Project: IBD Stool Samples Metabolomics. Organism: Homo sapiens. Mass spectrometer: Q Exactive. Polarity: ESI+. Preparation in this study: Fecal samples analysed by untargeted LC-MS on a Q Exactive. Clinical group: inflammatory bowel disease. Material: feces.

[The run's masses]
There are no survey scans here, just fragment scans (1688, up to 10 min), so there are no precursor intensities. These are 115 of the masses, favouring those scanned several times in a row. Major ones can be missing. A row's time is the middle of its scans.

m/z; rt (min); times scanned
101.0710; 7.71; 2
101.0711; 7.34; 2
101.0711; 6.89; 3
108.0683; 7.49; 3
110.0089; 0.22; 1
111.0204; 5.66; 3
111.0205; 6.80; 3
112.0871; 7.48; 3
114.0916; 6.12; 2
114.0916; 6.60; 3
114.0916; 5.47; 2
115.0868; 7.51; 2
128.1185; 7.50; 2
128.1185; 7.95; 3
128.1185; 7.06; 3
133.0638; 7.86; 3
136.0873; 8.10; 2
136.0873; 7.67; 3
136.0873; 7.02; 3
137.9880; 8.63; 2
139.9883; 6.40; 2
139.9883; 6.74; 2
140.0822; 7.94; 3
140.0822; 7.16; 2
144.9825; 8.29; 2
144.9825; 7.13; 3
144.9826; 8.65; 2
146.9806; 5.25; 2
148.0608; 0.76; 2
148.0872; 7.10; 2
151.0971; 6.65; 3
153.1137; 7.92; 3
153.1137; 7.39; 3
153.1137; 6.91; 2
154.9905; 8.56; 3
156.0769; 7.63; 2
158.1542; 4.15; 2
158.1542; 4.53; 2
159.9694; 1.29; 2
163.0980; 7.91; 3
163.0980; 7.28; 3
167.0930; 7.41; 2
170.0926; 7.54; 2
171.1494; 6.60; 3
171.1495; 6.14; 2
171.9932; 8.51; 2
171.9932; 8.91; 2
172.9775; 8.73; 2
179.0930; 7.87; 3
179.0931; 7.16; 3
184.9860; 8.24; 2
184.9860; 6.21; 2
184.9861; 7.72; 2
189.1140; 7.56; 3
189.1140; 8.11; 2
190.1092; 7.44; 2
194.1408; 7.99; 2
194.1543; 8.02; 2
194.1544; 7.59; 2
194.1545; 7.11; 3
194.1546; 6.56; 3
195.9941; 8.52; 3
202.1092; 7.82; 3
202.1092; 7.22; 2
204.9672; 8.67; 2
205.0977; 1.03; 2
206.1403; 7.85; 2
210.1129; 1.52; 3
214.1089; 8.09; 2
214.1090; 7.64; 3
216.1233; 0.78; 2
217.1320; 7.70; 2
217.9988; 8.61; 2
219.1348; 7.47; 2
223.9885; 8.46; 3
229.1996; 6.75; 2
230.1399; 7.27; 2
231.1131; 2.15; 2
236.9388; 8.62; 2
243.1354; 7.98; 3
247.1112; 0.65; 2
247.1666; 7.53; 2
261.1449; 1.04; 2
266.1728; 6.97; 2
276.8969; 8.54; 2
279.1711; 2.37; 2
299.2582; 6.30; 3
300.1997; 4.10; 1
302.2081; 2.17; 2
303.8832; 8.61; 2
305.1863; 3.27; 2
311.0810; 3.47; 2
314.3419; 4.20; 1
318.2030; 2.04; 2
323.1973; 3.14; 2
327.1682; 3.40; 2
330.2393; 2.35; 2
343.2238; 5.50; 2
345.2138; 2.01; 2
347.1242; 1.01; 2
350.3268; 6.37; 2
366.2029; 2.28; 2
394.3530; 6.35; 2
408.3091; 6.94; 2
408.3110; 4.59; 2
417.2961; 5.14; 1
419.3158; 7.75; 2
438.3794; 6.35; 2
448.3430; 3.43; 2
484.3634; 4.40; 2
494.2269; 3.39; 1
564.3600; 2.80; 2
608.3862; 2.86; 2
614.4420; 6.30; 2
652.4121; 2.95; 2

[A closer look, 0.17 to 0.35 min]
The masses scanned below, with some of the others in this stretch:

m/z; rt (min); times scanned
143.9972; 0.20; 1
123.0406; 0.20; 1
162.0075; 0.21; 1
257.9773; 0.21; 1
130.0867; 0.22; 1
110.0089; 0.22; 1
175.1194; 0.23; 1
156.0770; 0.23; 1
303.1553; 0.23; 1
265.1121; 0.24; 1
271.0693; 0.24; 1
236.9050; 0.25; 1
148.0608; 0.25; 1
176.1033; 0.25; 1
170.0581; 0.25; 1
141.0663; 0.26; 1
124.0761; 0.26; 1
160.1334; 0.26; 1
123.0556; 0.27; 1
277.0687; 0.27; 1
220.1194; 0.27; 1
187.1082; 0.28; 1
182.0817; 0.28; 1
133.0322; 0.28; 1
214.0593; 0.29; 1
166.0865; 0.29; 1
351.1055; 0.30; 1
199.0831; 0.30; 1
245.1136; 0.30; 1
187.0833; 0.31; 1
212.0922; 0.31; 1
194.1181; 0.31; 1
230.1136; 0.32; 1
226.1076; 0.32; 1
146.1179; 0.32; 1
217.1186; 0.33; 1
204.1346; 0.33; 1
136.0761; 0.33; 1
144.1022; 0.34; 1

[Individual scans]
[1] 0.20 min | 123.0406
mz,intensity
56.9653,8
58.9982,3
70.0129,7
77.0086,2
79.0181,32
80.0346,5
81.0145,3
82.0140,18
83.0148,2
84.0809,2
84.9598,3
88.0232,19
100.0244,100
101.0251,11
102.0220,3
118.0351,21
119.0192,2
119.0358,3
Likely magnesium adduct ion: MgC4H7N2O+. A better scan would help confirm this.

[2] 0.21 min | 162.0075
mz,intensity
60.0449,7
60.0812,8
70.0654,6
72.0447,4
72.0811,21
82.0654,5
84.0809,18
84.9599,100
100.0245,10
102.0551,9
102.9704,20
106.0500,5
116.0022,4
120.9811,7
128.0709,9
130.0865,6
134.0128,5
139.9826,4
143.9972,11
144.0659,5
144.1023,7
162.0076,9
Likely inorganic or metal-containing ion. A better scan would help confirm this.

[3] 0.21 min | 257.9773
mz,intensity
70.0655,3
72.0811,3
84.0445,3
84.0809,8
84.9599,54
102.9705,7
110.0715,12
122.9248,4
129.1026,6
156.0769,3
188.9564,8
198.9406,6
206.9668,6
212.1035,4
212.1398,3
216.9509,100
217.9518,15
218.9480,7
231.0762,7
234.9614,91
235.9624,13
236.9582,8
Likely inorganic or metal-containing ion.

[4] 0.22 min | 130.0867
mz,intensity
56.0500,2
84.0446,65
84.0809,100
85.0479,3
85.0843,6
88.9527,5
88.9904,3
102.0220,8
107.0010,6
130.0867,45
Ion C6H12NO2+, likely [M+H]+ of C6H11NO2; structure open. A better scan would help confirm this.
Chance of each structure for C6H11NO2 [M+H]+: 2-iminohexanoic acid, CCCCC(=N)C(=O)O: 0.08; 2-imino-3-methylpentanoic acid, CCC(C)C(=N)C(=O)O: 0.06; none of these: 0.86
Peaks: 130.0867 C6H12NO2+ (precursor); 84.0809 C5H10N+ loss of CH2O2; 84.0446 C4H6NO+ loss of C2H6O

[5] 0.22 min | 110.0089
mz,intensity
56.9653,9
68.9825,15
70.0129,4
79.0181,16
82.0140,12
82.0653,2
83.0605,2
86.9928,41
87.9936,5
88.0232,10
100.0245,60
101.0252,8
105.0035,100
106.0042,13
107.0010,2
Likely magnesium adduct ion: MgC3H4NO2+.

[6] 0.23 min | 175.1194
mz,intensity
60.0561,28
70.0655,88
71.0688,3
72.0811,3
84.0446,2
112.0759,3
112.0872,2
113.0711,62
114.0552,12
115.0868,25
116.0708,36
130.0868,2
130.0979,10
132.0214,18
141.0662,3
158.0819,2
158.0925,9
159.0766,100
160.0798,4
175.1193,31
[M+H]+ of C6H14N4O2, probably Arginine, NC(N)=NCCCC(N)C(=O)O. Class: Carboxylic acids and derivatives.
Chance of each structure for C6H14N4O2 [M+H]+: Arginine, NC(N)=NCCCC(N)C(=O)O: 0.88; none of these: 0.12
Peaks: 175.1193 C6H15N4O2+ (precursor); 158.0925 C6H12N3O2+ loss of NH3; 130.0979 C5H12N3O+ loss of CH3NO; 116.0708 C5H10NO2+ from *CCCC(N)C(=O)O; 115.0868 C5H11N2O+ loss of CH4N2O; 114.0552 C5H8NO2+ loss of CH7N3; 113.0711 C5H9N2O+ loss of CH6N2O; 70.0655 C4H8N+ loss of C2H7N3O2

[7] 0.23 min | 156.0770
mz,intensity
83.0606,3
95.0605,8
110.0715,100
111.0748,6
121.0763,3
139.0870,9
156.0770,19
[M+H]+ of C6H9N3O2, probably histidine, NC(Cc1c[nH]cn1)C(=O)O. Class: Carboxylic acids and derivatives.
Chance of each structure for C6H9N3O2 [M+H]+: histidine, NC(Cc1c[nH]cn1)C(=O)O: 0.89; none of these: 0.11
Peaks: 156.0770 C6H10N3O2+ (precursor); 110.0715 C5H8N3+ histidine immonium; 95.0605 C5H7N2+ loss of CH3NO2

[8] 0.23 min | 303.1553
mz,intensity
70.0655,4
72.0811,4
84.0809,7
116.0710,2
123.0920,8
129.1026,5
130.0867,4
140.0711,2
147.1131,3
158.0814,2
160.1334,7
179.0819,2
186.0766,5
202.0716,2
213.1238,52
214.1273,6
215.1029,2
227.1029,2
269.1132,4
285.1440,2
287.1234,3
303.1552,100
Ion formula probably C13H23N2O6+. This spectrum alone may not be enough to confirm it.
Chance of each structure for C13H22N2O6 [M+H]+: Mycosporine glutaminol, COC1=C(NC(CO)CCC(N)=O)CC(O)(CO)CC1=O: 0.34; Mycosporine-ornithine, COC1=C(NCCCC(N)C(=O)O)CC(O)(CO)CC1=O: 0.04; none of these: 0.62
Peaks: 303.1552 C13H23N2O6+ (precursor); 287.1234 C12H19N2O6+ loss of CH4; 269.1132 C12H17N2O5+; 227.1029 C10H15N2O4+ loss of C3H8O2; 215.1029 C9H15N2O4+ loss of C4H8O2; 213.1238 C10H17N2O3+ loss of C3H6O3; 202.0716 C8H12NO5+ loss of C5H11NO; 186.0766 C8H12NO4+ loss of C5H11NO2; 160.1334 C8H18NO2+ loss of C5H5NO4; 147.1131 C6H15N2O2+ loss of C7H8O4; 130.0867 C6H12NO2+ loss of C7H11NO4; 129.1026 C6H13N2O+ loss of C7H10O5; 123.0920 C7H11N2+ loss of C6H12O6; 84.0809 C5H10N+; 72.0811 C4H10N+; 70.0655 C4H8N+

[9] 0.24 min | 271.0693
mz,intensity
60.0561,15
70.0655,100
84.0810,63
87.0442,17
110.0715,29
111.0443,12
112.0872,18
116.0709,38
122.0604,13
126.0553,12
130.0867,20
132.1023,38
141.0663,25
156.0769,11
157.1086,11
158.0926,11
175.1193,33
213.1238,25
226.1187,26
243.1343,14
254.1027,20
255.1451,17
Ion formula probably C9H16KN2O5+. This ion alone may not settle the call.
Peaks: 141.0663 C6H9N2O2+ loss of C3H7KO3; 132.1023 C6H14NO2+ loss of C3H2KNO3; 130.0867 C6H12NO2+ loss of C3H4KNO3; 126.0553 C6H8NO2+ loss of C3H8KNO3; 122.0604 C7H8NO+; 116.0709 C5H10NO2+ loss of C4H6KNO3; 111.0443 C6H7O2+ loss of C3H9KN2O3; 87.0442 C4H7O2+ loss of C5H9KN2O3; 84.0810 C5H10N+ loss of C4H6KNO5; 70.0655 C4H8N+

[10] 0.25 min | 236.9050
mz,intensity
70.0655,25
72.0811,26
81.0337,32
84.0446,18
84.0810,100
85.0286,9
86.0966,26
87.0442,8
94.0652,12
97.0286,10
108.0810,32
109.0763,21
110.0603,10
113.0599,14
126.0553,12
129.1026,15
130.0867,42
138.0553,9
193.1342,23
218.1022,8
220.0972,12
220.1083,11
No confident match or formula.

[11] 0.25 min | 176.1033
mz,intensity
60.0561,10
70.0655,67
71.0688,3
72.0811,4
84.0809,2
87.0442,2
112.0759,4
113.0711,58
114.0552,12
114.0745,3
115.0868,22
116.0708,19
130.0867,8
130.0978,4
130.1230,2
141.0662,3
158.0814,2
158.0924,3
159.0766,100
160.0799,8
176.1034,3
Level 2: Citrulline | C6H13N3O3 | [M+H]+ | NC(=O)NCCCC(N)C(=O)O. Class: Organic acids and derivatives > Carboxylic acids and derivatives.
Peaks: 176.1034 C6H14N3O3+ (precursor); 159.0766 C6H11N2O3+ loss of NH3; 141.0662 C6H9N2O2+ loss of H2O + NH3; 130.0978 C5H12N3O+ loss of CH2O2; 116.0708 C5H10NO2+ from *CCCC(N)C(=O)O; 115.0868 C5H11N2O+ loss of CH3NO2; 114.0552 C5H8NO2+ loss of CH6N2O; 113.0711 C5H9N2O+ loss of CH5NO2; 70.0655 C4H8N+ loss of C2H6N2O3

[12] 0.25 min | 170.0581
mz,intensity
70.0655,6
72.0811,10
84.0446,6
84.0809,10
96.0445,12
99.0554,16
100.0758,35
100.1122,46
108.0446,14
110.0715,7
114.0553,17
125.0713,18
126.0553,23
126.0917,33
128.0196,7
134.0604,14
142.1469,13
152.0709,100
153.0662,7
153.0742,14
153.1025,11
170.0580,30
Ion formula probably C6H13KNO2+. This ion alone may not settle the call. Some main peaks are unassigned, so the spectrum may be mixed.

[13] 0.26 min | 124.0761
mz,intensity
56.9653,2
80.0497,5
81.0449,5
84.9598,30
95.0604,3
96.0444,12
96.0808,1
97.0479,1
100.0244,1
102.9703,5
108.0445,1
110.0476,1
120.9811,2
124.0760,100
The ion is C7H10NO+. A better scan would help confirm this.

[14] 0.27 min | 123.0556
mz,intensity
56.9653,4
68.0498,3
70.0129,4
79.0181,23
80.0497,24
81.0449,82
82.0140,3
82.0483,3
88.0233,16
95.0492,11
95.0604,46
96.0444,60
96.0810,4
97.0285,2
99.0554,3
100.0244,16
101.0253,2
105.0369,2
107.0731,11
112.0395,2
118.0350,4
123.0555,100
Ion C6H7N2O+, likely [M+H]+ of C6H6N2O; structure open.
Chance of each structure: 2-Acetylpyrazine, CC(=O)c1cnccn1 as [M+H]+: 0.40; imidazole propionate, O=C(O)CCc1c[nH]cn1 as [M+H-H2O]+: 0.07; none of these: 0.53
Peaks: 123.0555 C6H7N2O+ (precursor); 96.0444 C5H6NO+ loss of HCN; 95.0604 C5H7N2+ loss of CO; 81.0449 C4H5N2+ loss of C2H2O; 80.0497 C5H6N+ loss of HNCO; 79.0181 C5H3O+ loss of CH4N2

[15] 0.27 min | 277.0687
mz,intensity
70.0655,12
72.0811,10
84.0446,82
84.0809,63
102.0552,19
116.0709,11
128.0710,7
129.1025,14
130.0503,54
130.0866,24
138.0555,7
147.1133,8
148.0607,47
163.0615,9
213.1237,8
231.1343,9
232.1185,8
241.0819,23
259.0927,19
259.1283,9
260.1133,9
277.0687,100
Fragments with one fitting formula: 148.0607 C5H10NO4+, 138.0555 C7H8NO2+, 130.0866 C6H12NO2+, 130.0503 C5H8NO3+, 129.1025 C6H13N2O+, 128.0710 C6H10NO2+, 116.0709 C5H10NO2+, 102.0552 C4H8NO2+, 84.0809 C5H10N+, 84.0446 C4H6NO+, 72.0811 C4H10N+, 70.0655 C4H8N+. Possible markers: 84.0809 (lysine or pipecolate immonium), 84.0446 (glutamate or glutamine fragment).

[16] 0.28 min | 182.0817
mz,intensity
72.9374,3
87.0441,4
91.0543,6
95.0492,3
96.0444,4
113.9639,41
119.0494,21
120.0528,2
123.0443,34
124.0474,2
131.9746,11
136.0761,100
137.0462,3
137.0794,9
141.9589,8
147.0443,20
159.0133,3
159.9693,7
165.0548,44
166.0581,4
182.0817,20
[M+H]+ of C9H11NO3, probably Tyrosine, NC(Cc1ccc(O)cc1)C(=O)O. Class: Carboxylic acids and derivatives.
Chance of each structure for C9H11NO3 [M+H]+: Tyrosine, NC(Cc1ccc(O)cc1)C(=O)O: 0.79; none of these: 0.21
Peaks: 182.0817 C9H12NO3+ (precursor); 165.0548 C9H9O3+ loss of NH3; 147.0443 C9H7O2+ loss of H2O + NH3; 136.0761 C8H10NO+ tyrosine immonium; 123.0443 C7H7O2+ loss of C2H5NO; 119.0494 C8H7O+ loss of CH5NO2; 96.0444 C5H6NO+ loss of C4H6O2; 91.0543 C7H7+ benzyl/tropylium

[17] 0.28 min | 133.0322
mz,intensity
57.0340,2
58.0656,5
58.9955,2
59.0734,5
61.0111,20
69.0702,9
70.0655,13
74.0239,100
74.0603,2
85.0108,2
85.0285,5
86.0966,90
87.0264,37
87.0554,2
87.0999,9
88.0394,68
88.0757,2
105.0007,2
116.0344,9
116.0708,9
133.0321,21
Precursor loses CH2O2 to 87.0264. Fragments with one fitting formula: 69.0702 C5H9+.

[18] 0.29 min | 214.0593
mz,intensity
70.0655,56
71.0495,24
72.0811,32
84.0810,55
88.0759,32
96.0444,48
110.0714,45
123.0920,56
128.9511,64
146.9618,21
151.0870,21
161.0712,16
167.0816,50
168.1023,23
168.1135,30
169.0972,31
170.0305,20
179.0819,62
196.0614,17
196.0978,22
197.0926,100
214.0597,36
Appears at about the same time as scan 11, and the two masses fit one molecule, C6H13N3O3, as [M+H]+ there and [M+K]+ here. That would make the ion C6H13KN3O3+.

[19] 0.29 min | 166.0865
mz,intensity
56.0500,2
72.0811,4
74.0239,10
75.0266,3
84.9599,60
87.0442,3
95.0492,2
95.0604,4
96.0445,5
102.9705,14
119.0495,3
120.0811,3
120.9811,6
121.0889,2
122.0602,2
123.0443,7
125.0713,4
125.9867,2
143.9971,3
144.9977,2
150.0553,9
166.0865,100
The ion is C9H12NO2+. A better scan would help confirm this.

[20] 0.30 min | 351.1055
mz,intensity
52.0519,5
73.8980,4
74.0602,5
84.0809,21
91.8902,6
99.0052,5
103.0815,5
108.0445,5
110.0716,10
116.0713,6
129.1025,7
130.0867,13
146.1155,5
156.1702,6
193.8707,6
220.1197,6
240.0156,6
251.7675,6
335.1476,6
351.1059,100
Fragments with one fitting formula: 130.0867 C6H12NO2+, 129.1025 C6H13N2O+, 116.0713 C5H10NO2+, 110.0716 C5H8N3+, 108.0445 C6H6NO+, 84.0809 C5H10N+, 74.0602 C3H8NO+. Possible markers: 110.0716 (histidine immonium), 84.0809 (lysine or pipecolate immonium).

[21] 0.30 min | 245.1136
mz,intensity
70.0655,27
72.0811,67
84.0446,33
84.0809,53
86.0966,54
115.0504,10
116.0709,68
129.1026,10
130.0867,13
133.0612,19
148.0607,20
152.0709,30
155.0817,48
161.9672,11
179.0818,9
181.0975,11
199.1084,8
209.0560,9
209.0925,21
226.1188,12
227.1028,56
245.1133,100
[M+H]+ of C10H16N2O5; a weak lead is Glu-Pro, NC(CCC(=O)O)C(=O)N1CCCC1C(=O)O or something close to it. Class: Carboxylic acids and derivatives.
Peaks: 245.1133 C10H17N2O5+ (precursor); 227.1028 C10H15N2O4+ loss of H2O; 209.0925 C10H13N2O3+ loss of 2 H2O; 199.1084 C9H15N2O3+ loss of CH2O2; 181.0975 C9H13N2O2+ loss of CH2O2 + H2O; 179.0818 C9H11N2O2+; 155.0817 C7H11N2O2+ loss of C3H6O3; 152.0709 C8H10NO2+ loss of C2H7NO3; 148.0607 C5H10NO4+ loss of C5H7NO; 133.0612 C4H9N2O3+ loss of C6H8O2; 130.0867 C6H12NO2+ loss of C4H5NO3; 129.1026 C6H13N2O+ loss of C4H4O4; 116.0709 C5H10NO2+ loss of C5H7NO3; 115.0504 C4H7N2O2+ loss of C6H10O3; 86.0966 C5H12N+ loss of C5H5NO5; 84.0809 C5H10N+ loss of C5H7NO5; 84.0446 C4H6NO+ loss of C6H11NO4; 72.0811 C4H10N+ loss of C6H7NO5; 70.0655 C4H8N+ loss of C6H9NO5

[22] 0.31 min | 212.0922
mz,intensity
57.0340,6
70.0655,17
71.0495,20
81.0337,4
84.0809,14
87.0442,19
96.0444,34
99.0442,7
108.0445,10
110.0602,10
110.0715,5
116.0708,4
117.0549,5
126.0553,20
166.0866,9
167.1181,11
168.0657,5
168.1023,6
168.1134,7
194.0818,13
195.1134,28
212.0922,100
Ion formula probably C10H14NO4+.
Peaks: 212.0922 C10H14NO4+ (precursor); 194.0818 C10H12NO3+ loss of H2O; 168.1023 C9H14NO2+ loss of CO2; 168.0657 C8H10NO3+ loss of C2H4O; 166.0866 C9H12NO2+ loss of CH2O2; 126.0553 C6H8NO2+ loss of C4H6O2; 117.0549 C5H9O3+ loss of C5H5NO; 116.0708 C5H10NO2+ loss of C5H4O2; 110.0602 C6H8NO+ loss of C4H6O3; 108.0445 C6H6NO+ loss of C4H8O3; 99.0442 C5H7O2+ loss of C5H7NO2; 96.0444 C5H6NO+ loss of C5H8O3; 87.0442 C4H7O2+ loss of C6H7NO2; 84.0809 C5H10N+ loss of C5H4O4; 81.0337 C5H5O+ loss of C5H9NO3; 71.0495 C4H7O+ loss of C6H7NO3; 70.0655 C4H8N+ loss of C6H6O4; 57.0340 C3H5O+ loss of C7H9NO3

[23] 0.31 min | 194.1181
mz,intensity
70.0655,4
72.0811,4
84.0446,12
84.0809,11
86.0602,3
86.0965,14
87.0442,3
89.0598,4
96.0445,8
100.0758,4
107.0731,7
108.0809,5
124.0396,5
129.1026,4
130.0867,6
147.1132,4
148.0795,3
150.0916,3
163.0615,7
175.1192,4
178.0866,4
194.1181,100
Ion C11H16NO2+, likely [M+H]+ of C11H15NO2; structure open.
Peaks: 194.1181 C11H16NO2+ (precursor); 178.0866 C10H12NO2+ loss of CH4; 150.0916 C9H12NO+ loss of C2H4O; 130.0867 C6H12NO2+ loss of C5H4; 124.0396 C6H6NO2+ loss of C5H10; 108.0809 C7H10N+ loss of C4H6O2; 107.0731 C7H9N+•; 100.0758 C5H10NO+ loss of C6H6O; 96.0445 C5H6NO+ loss of C6H10O; 87.0442 C4H7O2+ loss of C7H9N; 86.0965 C5H12N+ loss of C6H4O2; 86.0602 C4H8NO+ loss of C7H8O; 84.0809 C5H10N+ loss of C6H6O2; 84.0446 C4H6NO+ loss of C7H10O; 72.0811 C4H10N+ loss of C7H6O2; 70.0655 C4H8N+ loss of C7H8O2

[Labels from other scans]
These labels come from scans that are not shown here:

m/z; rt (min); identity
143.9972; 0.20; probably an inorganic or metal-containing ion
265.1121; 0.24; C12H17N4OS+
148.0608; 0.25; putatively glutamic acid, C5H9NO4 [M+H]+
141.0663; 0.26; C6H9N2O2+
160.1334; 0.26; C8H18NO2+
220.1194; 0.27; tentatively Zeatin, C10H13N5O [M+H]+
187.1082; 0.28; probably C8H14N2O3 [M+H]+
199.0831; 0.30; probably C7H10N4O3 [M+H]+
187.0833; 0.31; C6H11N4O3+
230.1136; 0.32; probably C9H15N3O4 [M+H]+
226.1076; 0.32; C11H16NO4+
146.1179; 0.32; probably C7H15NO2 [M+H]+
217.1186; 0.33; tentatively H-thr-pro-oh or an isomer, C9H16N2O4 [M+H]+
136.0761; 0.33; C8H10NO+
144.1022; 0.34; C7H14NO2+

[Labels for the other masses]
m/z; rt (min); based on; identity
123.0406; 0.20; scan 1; probably a magnesium adduct ion
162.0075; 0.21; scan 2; probably an inorganic or metal-containing ion
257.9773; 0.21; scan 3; probably an inorganic or metal-containing ion
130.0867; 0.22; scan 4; probably C6H11NO2 [M+H]+
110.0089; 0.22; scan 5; probably a magnesium adduct ion
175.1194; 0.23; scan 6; likely Arginine, C6H14N4O2 [M+H]+
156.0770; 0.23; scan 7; likely histidine, C6H9N3O2 [M+H]+
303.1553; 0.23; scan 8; tentatively C13H23N2O6+
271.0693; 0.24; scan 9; tentatively C9H16KN2O5+
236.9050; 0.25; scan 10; unlabelled
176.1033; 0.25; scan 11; putatively Citrulline, C6H13N3O3 [M+H]+
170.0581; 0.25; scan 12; tentatively C6H13KNO2+ (the spectrum may be mixed)
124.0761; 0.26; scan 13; probably C7H10NO+
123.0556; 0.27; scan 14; probably C6H6N2O [M+H]+
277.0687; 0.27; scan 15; unlabelled
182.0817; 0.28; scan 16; likely Tyrosine, C9H11NO3 [M+H]+
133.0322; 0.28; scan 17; unlabelled
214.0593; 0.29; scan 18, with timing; probably [M+K]+ of the molecule that gives 176.1033 (putatively Citrulline)
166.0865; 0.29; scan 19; probably C9H12NO2+
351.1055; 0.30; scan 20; unlabelled
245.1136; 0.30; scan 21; tentatively Glu-Pro or an isomer, C10H16N2O5 [M+H]+
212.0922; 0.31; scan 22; tentatively C10H14NO4+
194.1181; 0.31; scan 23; probably C11H15NO2 [M+H]+
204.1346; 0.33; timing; probably [M+NH4]+ of the molecule that gives 187.1082 (C8H14N2O3)

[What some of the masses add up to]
- At 0.25 min, 2 masses probably come from one molecule, putatively Citrulline (C6H13N3O3): 176.1033 [M+H]+ and 214.0593 [M+K]+.
- At 0.28 min, 2 masses probably come from one molecule, C8H14N2O3: 187.1082 [M+H]+ and 204.1346 [M+NH4]+.